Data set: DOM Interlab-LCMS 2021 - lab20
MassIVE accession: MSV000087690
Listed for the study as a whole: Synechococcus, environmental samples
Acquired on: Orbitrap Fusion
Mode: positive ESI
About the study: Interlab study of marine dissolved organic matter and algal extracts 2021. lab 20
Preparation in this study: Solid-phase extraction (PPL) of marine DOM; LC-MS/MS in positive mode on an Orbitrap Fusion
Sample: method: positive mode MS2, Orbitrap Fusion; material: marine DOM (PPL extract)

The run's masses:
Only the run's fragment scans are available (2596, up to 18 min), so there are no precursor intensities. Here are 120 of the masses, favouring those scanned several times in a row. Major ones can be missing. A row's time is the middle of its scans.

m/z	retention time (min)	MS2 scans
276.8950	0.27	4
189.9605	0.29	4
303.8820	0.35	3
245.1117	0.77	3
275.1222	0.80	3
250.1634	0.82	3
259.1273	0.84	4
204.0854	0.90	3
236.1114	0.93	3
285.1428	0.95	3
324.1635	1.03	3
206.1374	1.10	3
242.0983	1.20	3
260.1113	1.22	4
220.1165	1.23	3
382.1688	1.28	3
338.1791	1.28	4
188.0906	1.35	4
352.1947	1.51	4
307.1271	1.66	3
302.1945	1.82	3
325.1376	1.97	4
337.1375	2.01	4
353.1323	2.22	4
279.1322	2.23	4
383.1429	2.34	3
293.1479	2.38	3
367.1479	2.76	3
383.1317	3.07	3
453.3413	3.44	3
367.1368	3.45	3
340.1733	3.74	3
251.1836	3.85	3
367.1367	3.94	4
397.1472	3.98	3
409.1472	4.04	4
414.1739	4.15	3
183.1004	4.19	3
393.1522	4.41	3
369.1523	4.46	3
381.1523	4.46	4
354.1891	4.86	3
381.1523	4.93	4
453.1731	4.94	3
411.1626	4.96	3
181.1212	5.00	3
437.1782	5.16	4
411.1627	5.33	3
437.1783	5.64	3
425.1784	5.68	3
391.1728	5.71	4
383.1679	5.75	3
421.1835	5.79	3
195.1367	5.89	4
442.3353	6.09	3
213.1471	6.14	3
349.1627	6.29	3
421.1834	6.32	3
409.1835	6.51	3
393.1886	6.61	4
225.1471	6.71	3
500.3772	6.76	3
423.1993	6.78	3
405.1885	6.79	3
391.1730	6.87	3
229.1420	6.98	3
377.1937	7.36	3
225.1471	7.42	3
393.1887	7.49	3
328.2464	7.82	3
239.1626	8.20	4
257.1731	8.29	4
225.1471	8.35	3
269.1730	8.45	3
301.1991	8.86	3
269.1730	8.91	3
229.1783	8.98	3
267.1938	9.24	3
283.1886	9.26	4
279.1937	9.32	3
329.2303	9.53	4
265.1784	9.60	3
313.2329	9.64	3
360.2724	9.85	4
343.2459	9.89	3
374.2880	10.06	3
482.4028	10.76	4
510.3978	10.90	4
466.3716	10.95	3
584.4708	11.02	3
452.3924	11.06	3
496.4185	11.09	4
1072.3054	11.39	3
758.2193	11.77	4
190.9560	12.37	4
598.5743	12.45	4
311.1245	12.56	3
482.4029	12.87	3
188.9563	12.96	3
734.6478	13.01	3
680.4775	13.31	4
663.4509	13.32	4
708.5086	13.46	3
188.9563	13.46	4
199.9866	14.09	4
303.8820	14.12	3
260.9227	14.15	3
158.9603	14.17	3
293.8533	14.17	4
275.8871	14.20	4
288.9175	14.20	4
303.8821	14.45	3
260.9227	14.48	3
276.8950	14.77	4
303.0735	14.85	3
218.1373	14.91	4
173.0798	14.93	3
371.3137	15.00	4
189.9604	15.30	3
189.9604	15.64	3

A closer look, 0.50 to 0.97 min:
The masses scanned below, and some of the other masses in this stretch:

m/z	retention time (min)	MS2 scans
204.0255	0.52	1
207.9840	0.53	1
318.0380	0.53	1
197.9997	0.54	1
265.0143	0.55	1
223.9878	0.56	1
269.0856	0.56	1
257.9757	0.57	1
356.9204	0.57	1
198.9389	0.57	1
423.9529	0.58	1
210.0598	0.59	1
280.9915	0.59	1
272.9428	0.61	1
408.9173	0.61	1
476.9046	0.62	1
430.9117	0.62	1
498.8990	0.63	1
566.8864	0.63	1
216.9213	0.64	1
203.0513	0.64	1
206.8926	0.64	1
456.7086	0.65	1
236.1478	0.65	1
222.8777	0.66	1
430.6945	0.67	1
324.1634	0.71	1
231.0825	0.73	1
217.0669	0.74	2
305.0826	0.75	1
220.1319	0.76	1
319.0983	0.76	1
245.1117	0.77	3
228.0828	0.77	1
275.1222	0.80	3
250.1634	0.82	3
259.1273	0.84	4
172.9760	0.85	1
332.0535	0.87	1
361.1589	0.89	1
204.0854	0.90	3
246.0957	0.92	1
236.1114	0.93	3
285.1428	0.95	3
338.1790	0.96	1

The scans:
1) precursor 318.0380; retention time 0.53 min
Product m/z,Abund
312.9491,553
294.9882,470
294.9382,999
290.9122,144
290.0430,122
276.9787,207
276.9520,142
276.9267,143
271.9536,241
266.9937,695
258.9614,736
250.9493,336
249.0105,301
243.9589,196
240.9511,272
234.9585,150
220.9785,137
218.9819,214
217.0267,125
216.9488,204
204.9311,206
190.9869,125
Reads as inorganic or metal-containing ion.

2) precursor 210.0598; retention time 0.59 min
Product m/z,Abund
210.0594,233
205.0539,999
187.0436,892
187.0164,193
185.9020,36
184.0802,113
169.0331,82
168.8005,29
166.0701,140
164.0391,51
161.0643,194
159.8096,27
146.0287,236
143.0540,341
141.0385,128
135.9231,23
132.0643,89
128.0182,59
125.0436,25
Losses from the precursor: CO2 to 166.0701. Low-mass fragments fit 132.0643 C5H10NO3+.

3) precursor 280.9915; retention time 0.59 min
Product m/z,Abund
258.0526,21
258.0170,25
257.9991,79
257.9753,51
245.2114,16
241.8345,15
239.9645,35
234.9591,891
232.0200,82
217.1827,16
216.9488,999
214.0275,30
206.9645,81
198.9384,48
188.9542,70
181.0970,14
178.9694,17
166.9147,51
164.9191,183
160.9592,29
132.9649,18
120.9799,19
Reads as inorganic or metal-containing ion.

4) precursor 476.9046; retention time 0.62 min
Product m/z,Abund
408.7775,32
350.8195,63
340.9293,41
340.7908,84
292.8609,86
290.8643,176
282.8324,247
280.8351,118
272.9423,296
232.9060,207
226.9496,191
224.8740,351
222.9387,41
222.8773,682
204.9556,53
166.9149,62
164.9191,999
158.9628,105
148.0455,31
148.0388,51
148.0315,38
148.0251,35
Reads as inorganic or metal-containing ion.

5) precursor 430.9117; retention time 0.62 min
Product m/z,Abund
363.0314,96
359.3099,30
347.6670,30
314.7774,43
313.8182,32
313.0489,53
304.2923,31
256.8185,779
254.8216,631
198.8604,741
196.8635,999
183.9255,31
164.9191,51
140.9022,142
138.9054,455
Reads as salt cluster ion.

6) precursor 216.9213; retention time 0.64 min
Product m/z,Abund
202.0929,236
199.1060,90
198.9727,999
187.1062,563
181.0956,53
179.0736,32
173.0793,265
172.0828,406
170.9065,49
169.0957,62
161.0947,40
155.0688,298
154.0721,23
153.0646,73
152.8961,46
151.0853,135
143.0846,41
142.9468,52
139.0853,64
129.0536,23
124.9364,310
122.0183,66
Not annotated.

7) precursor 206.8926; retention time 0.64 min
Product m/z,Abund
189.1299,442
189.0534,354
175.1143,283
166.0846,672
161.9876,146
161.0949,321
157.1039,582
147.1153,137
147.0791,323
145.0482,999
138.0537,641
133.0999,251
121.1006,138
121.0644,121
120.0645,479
Not annotated.

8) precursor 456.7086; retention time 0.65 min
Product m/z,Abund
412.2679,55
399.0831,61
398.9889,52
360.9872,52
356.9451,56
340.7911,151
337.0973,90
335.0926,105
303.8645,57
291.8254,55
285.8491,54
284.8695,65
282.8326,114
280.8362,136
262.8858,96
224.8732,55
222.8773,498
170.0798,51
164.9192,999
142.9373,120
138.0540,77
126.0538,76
Reads as inorganic or metal-containing ion.

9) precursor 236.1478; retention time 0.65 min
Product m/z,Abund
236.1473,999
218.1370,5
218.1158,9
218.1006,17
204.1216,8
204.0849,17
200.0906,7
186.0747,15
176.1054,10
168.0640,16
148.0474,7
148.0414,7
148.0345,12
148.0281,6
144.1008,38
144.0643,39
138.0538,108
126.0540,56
Low-mass fragments fit 144.1008 C7H14NO2+.

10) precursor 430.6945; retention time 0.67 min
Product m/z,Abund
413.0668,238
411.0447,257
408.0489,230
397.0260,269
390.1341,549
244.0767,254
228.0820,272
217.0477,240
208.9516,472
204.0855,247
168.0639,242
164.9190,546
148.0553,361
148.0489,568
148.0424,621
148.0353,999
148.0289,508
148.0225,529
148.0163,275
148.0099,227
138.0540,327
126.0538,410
Low-mass fragments fit 168.0639 C8H10NO3+, 138.0540 C7H8NO2+, 126.0538 C6H8NO2+.

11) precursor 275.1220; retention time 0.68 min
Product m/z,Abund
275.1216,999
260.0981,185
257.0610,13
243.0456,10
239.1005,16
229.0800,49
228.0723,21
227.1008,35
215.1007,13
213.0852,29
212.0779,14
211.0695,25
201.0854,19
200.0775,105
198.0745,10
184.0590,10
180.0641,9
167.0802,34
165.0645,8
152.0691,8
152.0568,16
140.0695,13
Likely formula C11H18N2O6 ([M+H]+, ion C11H19N2O6+).
Peak assignments:
- 140.0695 = C7H10NO2+
- 152.0691 = C8H10NO2+
- 165.0645 = C8H9N2O2+
- 167.0802 = C8H11N2O2+
- 180.0641 = C9H10NO3+
- 184.0590 = C8H10NO4+ loss of C3H9NO2
- 198.0745 = C9H12NO4+ loss of C2H7NO2
- 200.0775 = C8H12N2O4+•
- 201.0854 = C8H13N2O4+ loss of C3H6O2
- 211.0695 = C9H11N2O4+
- 213.0852 = C9H13N2O4+ loss of C2H6O2
- 215.1007 = C9H15N2O4+ loss of C2H4O2
- 227.1008 = C10H15N2O4+ loss of CH4O2
- 228.0723 = C9H12N2O5+•
- 229.0800 = C9H13N2O5+ loss of C2H6O
- 239.1005 = C11H15N2O4+ loss of 2 H2O
- 260.0981 = C10H16N2O6+•
- 275.1216 = C11H19N2O6+ (precursor)

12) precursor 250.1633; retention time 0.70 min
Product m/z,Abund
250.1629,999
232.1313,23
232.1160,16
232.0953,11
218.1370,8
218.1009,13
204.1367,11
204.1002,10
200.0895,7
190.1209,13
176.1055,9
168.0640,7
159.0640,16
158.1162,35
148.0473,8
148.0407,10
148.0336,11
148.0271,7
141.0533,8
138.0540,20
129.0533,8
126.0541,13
Ion formula probably C11H24NO5+. The call may need more than this one scan.

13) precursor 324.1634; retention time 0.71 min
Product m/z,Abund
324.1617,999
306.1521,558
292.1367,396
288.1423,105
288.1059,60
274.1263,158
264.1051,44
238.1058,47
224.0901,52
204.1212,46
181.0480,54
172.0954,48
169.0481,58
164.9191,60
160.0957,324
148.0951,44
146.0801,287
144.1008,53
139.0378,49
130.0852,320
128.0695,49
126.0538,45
Composition C13H26NO8+; not identified further. Class: Organooxygen compounds.
Peak assignments:
- 126.0538 = C6H8NO2+
- 128.0695 = C6H10NO2+
- 130.0852 = C6H12NO2+
- 139.0378 = C7H7O3+
- 144.1008 = C7H14NO2+
- 146.0801 = C6H12NO3+
- 148.0951 = C6H14NO3+
- 160.0957 = C7H14NO3+
- 169.0481 = C8H9O4+
- 172.0954 = C8H14NO3+
- 204.1212 = C9H18NO4+
- 224.0901 = C11H14NO4+
- 238.1058 = C12H16NO4+
- 264.1051 = C10H18NO7+ loss of C3H8O
- 274.1263 = C12H20NO6+
- 288.1423 = C13H22NO6+ loss of 2 H2O
- 292.1367 = C12H22NO7+ loss of CH4O
- 306.1521 = C13H24NO7+ loss of H2O
- 324.1617 = C13H26NO8+ (precursor)

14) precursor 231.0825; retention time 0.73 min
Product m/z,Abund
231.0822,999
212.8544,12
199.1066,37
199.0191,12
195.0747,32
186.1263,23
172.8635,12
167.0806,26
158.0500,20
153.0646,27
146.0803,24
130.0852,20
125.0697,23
Ion formula probably C8H16NaO6+. The call may need more than this one scan.

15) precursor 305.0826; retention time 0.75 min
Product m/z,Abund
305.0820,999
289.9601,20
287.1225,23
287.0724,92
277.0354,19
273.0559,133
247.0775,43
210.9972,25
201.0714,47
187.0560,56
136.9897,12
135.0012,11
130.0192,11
Likely formula C10H18O9 ([M+Na]+, ion C10H18NaO9+).
Peak assignments:
- 187.0560 = C6H12NaO5+
- 201.0714 = C7H14NaO5+
- 247.0775 = C8H16NaO7+ loss of C2H2O2
- 273.0559 = C9H14NaO8+ loss of CH4O
- 287.0724 = C10H16NaO8+ loss of H2O
- 305.0820 = C10H18NaO9+ (precursor)

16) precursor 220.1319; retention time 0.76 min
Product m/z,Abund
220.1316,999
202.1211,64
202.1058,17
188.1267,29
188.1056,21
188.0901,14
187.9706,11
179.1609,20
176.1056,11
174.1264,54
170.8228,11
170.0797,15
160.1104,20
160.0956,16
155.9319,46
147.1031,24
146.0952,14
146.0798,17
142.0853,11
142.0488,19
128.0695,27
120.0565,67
Composition C13H18NO2+; not identified further.
Peak assignments:
- 120.0565 = C8H8O+•
- 128.0695 = C6H10NO2+ loss of C7H8
- 142.0853 = C7H12NO2+ loss of C6H6
- 146.0952 = C10H12N+ loss of C3H6O2
- 147.1031 = C10H13N+•
- 160.1104 = C11H14N+ loss of C2H4O2
- 174.1264 = C12H16N+ loss of CH2O2
- 176.1056 = C11H14NO+ loss of C2H4O
- 188.1056 = C12H14NO+ loss of CH4O
- 202.1211 = C13H16NO+ loss of H2O
- 220.1316 = C13H18NO2+ (precursor)

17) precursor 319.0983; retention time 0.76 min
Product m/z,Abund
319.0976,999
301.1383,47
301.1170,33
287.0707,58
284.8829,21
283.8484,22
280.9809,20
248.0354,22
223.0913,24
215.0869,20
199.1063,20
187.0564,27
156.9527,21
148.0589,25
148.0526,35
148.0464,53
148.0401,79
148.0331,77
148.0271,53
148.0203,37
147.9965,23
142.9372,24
Losses from the precursor: CH4O to 287.0707, C5H8O4 to 187.0564. Low-mass fragments fit 148.0589 C5H10NO4+.

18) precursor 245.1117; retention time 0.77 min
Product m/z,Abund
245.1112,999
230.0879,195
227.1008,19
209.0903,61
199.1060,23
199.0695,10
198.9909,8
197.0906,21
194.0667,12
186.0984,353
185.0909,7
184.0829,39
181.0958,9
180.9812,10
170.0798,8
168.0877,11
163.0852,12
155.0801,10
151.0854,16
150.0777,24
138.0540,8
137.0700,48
Likely Palythine, COC1=C(NCC(=O)O)CC(O)(CO)CC1=N (C10H16N2O5, [M+H]+). Class: Carboxylic acids and derivatives.
Structure candidates for C10H16N2O5 [M+H]+, most likely first:
- Palythine, COC1=C(NCC(=O)O)CC(O)(CO)CC1=N, p=79%
- none of these, p=21%
Peak assignments:
- 137.0700 = C7H9N2O+
- 151.0854 = C8H11N2O+ loss of C2H6O4
- 184.0829 = C8H12N2O3+•
- 197.0906 = C9H13N2O3+ loss of CH4O2
- 199.1060 = C9H15N2O3+ loss of CH2O2
- 209.0903 = C10H13N2O3+ loss of 2 H2O
- 227.1008 = C10H15N2O4+ loss of H2O
- 230.0879 = C9H14N2O5+•
- 245.1112 = C10H17N2O5+ (precursor)

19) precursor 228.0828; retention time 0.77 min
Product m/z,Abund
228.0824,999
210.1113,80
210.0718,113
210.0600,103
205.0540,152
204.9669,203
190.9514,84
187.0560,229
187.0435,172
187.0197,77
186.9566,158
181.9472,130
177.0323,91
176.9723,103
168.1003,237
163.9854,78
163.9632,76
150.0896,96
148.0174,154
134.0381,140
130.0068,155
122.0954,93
Ion formula probably C8H15NNaO5+. The call may need more than this one scan.

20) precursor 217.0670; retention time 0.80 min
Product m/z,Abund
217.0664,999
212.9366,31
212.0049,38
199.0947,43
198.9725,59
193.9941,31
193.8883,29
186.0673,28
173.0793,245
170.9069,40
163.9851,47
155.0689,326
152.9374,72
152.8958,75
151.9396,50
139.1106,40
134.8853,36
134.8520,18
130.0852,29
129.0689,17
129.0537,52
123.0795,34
Ion formula probably C7H14NaO6+. The call may need more than this one scan.

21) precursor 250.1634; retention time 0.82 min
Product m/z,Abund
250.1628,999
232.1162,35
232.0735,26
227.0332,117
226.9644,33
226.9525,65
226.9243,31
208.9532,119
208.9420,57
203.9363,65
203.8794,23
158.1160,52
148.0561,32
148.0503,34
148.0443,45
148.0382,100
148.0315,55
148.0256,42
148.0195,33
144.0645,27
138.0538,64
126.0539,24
Low-mass fragments fit 158.1160 C8H16NO2+.

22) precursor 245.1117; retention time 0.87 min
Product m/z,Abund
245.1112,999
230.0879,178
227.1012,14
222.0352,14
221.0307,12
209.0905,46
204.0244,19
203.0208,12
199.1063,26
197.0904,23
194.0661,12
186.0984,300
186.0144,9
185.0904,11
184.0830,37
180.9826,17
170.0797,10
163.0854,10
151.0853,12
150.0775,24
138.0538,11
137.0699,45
Likely Palythine, COC1=C(NCC(=O)O)CC(O)(CO)CC1=N (C10H16N2O5, [M+H]+). Class: Carboxylic acids and derivatives.
Structure candidates for C10H16N2O5 [M+H]+, most likely first:
- Palythine, COC1=C(NCC(=O)O)CC(O)(CO)CC1=N, p=78%
- none of these, p=22%
Peak assignments:
- 137.0699 = C7H9N2O+
- 151.0853 = C8H11N2O+ loss of C2H6O4
- 184.0830 = C8H12N2O3+•
- 197.0904 = C9H13N2O3+ loss of CH4O2
- 199.1063 = C9H15N2O3+ loss of CH2O2
- 209.0905 = C10H13N2O3+ loss of 2 H2O
- 227.1012 = C10H15N2O4+ loss of H2O
- 230.0879 = C9H14N2O5+•
- 245.1112 = C10H17N2O5+ (precursor)

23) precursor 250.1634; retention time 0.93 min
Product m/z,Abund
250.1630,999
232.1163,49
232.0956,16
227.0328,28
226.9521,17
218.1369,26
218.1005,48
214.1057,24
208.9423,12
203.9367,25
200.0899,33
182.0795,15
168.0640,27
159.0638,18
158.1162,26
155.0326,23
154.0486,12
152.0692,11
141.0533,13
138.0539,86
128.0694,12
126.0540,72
Losses from the precursor: CH4O to 218.1369. Low-mass fragments fit 158.1162 C8H16NO2+.

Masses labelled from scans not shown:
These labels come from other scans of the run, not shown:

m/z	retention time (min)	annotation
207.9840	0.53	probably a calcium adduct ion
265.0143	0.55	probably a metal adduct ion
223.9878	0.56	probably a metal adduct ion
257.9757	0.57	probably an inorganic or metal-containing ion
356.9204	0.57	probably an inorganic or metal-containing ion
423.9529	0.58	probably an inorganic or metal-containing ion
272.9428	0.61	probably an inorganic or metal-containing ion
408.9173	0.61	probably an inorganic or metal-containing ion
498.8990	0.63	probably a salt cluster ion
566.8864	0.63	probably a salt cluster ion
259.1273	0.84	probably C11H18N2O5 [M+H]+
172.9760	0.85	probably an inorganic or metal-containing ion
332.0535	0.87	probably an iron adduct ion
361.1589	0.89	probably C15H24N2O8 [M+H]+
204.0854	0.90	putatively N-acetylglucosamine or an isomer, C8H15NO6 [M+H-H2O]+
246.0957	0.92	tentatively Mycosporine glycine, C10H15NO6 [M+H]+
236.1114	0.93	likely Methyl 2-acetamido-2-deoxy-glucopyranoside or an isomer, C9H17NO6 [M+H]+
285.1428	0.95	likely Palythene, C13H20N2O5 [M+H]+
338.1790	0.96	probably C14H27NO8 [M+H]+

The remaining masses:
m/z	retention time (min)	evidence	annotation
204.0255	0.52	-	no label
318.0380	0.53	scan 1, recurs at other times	probably an inorganic or metal-containing ion (perhaps background, or a peak's tail)
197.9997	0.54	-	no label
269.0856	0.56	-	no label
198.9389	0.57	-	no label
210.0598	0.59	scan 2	no label
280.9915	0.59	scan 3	probably an inorganic or metal-containing ion
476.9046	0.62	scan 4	probably an inorganic or metal-containing ion
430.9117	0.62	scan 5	probably a salt cluster ion
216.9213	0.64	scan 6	no label
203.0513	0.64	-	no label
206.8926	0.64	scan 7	no label
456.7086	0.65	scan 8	probably an inorganic or metal-containing ion
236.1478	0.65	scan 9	no label
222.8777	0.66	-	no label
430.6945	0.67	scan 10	no label
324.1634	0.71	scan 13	C13H26NO8+
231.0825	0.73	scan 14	tentatively C8H16NaO6+
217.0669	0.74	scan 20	tentatively C7H14NaO6+
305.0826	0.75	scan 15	probably C10H18O9 [M+Na]+
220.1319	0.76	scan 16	C13H18NO2+
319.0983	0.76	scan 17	no label
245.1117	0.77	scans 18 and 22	likely Palythine, C10H16N2O5 [M+H]+
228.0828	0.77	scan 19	tentatively C8H15NNaO5+
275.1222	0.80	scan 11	probably C11H18N2O6 [M+H]+
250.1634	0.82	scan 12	tentatively C11H24NO5+